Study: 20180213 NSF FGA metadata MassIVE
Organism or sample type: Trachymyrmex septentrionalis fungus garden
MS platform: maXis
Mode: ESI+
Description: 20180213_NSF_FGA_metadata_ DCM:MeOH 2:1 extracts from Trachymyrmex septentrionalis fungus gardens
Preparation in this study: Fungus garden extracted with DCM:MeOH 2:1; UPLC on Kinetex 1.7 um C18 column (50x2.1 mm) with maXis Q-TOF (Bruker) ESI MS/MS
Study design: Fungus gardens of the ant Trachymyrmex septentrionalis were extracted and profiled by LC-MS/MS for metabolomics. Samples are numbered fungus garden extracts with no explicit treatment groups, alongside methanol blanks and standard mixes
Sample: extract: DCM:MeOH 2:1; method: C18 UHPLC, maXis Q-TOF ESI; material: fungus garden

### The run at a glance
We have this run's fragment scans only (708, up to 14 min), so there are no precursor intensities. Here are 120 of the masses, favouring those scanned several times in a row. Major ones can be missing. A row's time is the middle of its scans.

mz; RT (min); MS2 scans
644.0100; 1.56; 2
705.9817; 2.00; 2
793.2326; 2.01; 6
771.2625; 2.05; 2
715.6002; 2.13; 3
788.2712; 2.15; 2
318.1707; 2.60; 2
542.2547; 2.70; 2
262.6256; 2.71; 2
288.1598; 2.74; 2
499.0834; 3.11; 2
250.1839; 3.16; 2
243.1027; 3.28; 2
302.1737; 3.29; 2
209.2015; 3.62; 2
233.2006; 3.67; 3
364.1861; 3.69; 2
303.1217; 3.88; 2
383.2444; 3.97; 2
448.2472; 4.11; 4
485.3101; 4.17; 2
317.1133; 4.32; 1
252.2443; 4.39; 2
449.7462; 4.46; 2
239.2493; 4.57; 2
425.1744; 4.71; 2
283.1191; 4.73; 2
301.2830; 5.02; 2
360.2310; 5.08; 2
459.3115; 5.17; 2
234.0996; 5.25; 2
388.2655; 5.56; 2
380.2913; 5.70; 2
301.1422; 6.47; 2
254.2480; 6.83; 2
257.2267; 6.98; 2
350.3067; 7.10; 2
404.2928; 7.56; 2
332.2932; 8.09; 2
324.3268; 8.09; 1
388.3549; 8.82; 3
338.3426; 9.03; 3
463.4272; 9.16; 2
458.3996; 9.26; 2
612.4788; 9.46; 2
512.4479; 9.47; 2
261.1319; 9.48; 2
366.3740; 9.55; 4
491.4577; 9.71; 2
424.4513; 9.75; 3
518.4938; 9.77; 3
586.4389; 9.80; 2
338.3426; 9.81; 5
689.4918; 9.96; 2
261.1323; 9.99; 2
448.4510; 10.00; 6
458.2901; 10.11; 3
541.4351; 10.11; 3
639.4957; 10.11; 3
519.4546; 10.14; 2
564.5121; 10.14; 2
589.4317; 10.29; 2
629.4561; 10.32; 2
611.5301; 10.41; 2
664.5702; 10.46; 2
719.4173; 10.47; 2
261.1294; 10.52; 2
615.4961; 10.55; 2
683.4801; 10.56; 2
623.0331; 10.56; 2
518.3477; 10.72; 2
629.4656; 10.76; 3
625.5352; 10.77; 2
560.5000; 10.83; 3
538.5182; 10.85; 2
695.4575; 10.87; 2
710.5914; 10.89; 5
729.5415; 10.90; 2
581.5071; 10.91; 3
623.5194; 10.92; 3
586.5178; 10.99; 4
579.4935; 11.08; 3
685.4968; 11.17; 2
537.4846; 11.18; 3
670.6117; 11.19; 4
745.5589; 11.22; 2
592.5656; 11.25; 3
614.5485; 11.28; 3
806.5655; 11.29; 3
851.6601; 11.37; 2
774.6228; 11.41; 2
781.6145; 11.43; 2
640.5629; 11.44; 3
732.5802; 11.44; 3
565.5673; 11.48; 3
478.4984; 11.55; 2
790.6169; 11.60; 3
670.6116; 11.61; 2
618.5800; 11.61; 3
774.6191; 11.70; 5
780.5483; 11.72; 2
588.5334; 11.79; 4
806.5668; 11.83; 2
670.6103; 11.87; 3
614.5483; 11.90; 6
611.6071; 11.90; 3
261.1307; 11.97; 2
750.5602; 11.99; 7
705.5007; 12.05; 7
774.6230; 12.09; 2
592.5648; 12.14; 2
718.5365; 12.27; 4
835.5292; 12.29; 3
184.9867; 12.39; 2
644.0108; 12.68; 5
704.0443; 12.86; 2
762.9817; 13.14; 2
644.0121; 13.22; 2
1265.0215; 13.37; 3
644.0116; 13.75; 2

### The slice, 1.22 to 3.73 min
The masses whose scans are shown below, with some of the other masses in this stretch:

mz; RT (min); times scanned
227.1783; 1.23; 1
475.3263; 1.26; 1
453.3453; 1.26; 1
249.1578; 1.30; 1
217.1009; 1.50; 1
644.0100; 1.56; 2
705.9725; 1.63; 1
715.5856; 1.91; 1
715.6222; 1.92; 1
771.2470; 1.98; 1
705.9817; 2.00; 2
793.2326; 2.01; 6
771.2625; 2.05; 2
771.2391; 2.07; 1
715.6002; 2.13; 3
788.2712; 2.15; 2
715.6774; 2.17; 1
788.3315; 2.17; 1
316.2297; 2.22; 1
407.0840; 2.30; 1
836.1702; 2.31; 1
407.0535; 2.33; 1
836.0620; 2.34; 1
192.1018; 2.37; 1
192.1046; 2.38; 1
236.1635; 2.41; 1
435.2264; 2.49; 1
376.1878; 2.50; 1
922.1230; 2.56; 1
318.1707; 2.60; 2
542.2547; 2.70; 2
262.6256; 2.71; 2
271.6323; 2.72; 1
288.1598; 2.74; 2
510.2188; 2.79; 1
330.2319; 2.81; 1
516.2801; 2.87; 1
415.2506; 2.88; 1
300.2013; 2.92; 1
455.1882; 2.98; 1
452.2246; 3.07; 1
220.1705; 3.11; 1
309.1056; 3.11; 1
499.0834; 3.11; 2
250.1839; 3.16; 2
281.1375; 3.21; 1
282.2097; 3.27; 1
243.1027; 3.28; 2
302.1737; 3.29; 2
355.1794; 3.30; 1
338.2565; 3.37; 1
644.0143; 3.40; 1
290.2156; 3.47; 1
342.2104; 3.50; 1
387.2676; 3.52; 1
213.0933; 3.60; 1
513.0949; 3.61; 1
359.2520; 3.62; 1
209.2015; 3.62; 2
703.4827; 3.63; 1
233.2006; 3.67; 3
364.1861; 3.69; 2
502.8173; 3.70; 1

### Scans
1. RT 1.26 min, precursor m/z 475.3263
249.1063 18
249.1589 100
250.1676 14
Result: Best ion formula, uncertain: C24H44N4NaO4+. This ion alone may not settle the call.

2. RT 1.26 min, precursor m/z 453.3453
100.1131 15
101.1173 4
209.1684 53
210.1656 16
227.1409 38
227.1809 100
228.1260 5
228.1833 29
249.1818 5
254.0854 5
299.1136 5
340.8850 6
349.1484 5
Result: Best ion formula, uncertain: C24H45N4O4+.

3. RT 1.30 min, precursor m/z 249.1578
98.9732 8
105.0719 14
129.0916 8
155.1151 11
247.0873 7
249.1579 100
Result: Ion formula C12H22N2NaO2+; adduct and structure open. This ion alone may not settle the call.

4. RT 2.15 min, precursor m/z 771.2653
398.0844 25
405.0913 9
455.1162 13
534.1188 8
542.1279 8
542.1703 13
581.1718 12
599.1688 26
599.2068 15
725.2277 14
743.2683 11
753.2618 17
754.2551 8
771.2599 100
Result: Mass differences fit CO to 743.2683, C2H6O to 725.2277.

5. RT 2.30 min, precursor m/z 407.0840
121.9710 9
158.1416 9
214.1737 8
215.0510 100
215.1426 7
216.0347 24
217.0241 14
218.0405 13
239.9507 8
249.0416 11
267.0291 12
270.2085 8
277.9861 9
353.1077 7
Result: Formula candidates: C17H19N4O4S2+ 0.21.

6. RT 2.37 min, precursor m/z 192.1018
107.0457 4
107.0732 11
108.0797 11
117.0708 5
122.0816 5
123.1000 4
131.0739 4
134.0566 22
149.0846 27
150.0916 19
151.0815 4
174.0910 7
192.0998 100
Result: Mass differences fit H2O to 174.0910, C2H2O to 150.0916, C2H5NO2 to 117.0708. Ion formula C11H14NO2+; adduct and structure open. A better scan would help confirm this.

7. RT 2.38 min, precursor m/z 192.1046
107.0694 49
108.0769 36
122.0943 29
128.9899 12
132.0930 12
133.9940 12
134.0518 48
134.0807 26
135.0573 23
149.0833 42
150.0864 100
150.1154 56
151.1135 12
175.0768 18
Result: Mass differences fit NH3 to 175.0768.

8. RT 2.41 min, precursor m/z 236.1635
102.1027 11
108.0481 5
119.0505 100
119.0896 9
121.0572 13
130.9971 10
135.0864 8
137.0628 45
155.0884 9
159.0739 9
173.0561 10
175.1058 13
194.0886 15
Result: Best ion formula, uncertain: C14H22NO2+.

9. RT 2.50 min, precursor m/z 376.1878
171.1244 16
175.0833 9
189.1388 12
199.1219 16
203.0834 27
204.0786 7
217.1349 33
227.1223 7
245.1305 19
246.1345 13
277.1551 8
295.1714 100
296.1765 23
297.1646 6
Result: Best ion formula, uncertain: C19H26N3O5+. The call may need more than this one scan.

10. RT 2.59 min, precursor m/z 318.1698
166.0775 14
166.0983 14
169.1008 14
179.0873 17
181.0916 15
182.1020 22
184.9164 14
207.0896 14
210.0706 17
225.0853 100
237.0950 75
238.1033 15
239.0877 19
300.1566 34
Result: Best ion formula, uncertain: C18H24NO4+. Much of the strong signal is not assigned to this ion.

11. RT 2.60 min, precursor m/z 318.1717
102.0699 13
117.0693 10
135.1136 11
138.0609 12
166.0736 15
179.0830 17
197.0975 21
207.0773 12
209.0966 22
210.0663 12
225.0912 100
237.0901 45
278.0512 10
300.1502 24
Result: Ion formula C18H24NO4+; adduct and structure open. A better scan would help confirm this.

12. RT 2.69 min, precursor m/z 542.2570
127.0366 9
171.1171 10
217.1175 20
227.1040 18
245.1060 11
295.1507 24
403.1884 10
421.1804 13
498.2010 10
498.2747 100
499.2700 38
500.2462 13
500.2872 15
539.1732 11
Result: Mass differences fit C2H2O to 500.2462. By mass alone: 171.1171 C13H15+.

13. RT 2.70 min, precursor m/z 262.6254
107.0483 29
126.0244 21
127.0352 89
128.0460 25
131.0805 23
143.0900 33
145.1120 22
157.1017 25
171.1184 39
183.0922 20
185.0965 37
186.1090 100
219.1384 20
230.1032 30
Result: Unknown.

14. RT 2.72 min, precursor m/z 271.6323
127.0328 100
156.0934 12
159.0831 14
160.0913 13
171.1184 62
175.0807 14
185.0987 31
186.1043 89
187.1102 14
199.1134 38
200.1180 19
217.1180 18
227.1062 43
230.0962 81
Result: No annotation.

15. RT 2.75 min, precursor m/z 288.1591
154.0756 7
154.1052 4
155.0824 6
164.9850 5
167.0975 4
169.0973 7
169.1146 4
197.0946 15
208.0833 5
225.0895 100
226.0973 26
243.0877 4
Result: Mass differences fit C3H9NO2 to 197.0946. Likely formula C17H18O3 ([M+NH4]+, ion C17H22NO3+).

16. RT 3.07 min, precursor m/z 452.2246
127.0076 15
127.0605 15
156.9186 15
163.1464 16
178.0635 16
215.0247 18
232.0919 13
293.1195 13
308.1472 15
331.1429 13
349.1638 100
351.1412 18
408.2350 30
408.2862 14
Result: Mass differences fit CO2 to 408.2350.

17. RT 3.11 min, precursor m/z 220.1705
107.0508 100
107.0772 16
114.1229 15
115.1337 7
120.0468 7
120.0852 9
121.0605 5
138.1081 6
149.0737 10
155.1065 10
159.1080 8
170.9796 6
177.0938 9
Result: Ion formula C14H22NO+; adduct and structure open. A better scan would help confirm this. Much of the strong signal is not assigned to this ion.

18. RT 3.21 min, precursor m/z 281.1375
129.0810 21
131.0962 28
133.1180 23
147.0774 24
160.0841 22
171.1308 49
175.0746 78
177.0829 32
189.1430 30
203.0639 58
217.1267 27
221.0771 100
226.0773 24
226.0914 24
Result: Best ion formula, uncertain: C15H21O5+. Much of the strong signal is not assigned to this ion.

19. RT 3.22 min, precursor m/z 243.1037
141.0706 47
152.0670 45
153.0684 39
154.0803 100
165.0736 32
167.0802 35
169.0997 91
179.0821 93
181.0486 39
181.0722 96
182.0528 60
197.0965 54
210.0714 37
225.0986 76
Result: By mass alone: 141.0706 C11H9+.

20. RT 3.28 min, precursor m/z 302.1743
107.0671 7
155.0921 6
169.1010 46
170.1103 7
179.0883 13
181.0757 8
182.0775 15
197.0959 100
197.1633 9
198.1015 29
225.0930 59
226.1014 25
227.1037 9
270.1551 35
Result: Best ion formula, uncertain: C18H24NO3+. A better scan would help confirm this.

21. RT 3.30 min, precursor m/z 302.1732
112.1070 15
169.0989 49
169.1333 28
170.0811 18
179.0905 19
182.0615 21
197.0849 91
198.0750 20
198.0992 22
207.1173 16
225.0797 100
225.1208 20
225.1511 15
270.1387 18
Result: Best ion formula, uncertain: C18H24NO3+. A better scan would help confirm this. Much of the strong signal is not assigned to this ion.

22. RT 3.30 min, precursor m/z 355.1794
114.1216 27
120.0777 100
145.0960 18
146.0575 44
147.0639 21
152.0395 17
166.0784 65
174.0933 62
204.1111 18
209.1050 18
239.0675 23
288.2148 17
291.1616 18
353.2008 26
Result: Mass differences fit CH2O2 + H2O to 291.1616. By mass alone: 145.0960 C6H13N2O2+.

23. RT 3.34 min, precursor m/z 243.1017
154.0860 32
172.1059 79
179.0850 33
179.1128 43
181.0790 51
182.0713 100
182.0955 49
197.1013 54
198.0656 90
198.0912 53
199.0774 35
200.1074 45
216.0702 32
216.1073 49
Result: Mass differences fit CH2O2 + H2O to 179.0850. Best ion formula, uncertain: C15H15O3+. Much of the strong signal is not assigned to this ion.

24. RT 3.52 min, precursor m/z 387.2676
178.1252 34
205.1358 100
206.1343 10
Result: Formula candidates: C20H39N2O3S+ 0.24.

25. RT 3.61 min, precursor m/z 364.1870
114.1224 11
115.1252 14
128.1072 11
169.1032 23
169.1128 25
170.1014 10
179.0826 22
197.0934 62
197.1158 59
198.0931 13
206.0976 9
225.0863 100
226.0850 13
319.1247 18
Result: Best ion formula, uncertain: C23H26NO3+. A better scan would help confirm this. Much of the strong signal is not assigned to this ion.

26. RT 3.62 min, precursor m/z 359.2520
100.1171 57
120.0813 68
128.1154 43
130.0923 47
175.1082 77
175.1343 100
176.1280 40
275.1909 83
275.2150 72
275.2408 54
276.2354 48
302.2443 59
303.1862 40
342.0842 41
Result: By mass alone: 120.0813 C8H10N+.

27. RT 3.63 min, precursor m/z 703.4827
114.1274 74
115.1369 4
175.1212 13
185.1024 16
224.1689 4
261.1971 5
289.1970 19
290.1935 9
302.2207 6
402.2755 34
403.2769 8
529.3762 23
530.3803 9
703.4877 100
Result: Best ion formula, uncertain: C36H63N8O6+.
Chance of each structure for C36H62N8O6 [M+H]+:
  CCC(C)C(C(=O)NC(CCCN=C(N)N)C(=O)O)N(C)C(=O)C(CC(C)C)NC(=O)C(Cc1ccccc1)NC(=O)C(CC(C)C)N(C)C: 0.16
  not listed: 0.84

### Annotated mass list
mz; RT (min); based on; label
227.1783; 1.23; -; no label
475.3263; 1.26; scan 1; tentatively C24H44N4NaO4+
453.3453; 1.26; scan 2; tentatively C24H45N4O4+
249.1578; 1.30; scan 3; probably C12H22N2NaO2+
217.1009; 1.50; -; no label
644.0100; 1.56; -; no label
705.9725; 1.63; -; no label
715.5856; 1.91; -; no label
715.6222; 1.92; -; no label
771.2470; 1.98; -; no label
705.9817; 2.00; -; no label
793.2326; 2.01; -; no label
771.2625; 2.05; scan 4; no label
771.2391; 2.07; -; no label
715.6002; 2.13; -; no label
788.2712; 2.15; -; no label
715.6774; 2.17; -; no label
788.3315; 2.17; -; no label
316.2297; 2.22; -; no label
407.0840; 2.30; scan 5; no label
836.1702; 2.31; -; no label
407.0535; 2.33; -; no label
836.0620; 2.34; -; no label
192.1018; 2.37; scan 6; probably C11H14NO2+
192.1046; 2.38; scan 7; no label
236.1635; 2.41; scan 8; tentatively C14H22NO2+
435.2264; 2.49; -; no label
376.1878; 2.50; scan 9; tentatively C19H26N3O5+
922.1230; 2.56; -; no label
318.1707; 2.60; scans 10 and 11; tentatively C18H24NO4+ (the spectrum may be mixed)
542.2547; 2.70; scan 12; no label
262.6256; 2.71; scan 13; no label
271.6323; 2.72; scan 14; no label
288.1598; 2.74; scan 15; probably C17H18O3 [M+NH4]+
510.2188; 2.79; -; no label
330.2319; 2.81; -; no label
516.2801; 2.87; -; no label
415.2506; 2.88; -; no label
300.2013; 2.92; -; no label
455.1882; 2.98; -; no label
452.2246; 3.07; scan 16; no label
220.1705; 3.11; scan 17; probably C14H22NO+ (the spectrum may be mixed)
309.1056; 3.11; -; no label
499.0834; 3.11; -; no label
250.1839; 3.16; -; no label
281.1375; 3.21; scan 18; tentatively C15H21O5+ (the spectrum may be mixed)
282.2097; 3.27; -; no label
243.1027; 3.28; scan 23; tentatively C15H15O3+ (the spectrum may be mixed)
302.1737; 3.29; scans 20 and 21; tentatively C18H24NO3+
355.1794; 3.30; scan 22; no label
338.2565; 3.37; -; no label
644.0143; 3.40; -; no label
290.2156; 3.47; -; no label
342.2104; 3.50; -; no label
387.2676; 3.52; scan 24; no label
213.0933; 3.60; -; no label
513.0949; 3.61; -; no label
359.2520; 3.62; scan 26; no label
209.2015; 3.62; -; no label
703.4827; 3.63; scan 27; tentatively C36H63N8O6+
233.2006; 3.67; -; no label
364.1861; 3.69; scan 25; tentatively C23H26NO3+ (the spectrum may be mixed)
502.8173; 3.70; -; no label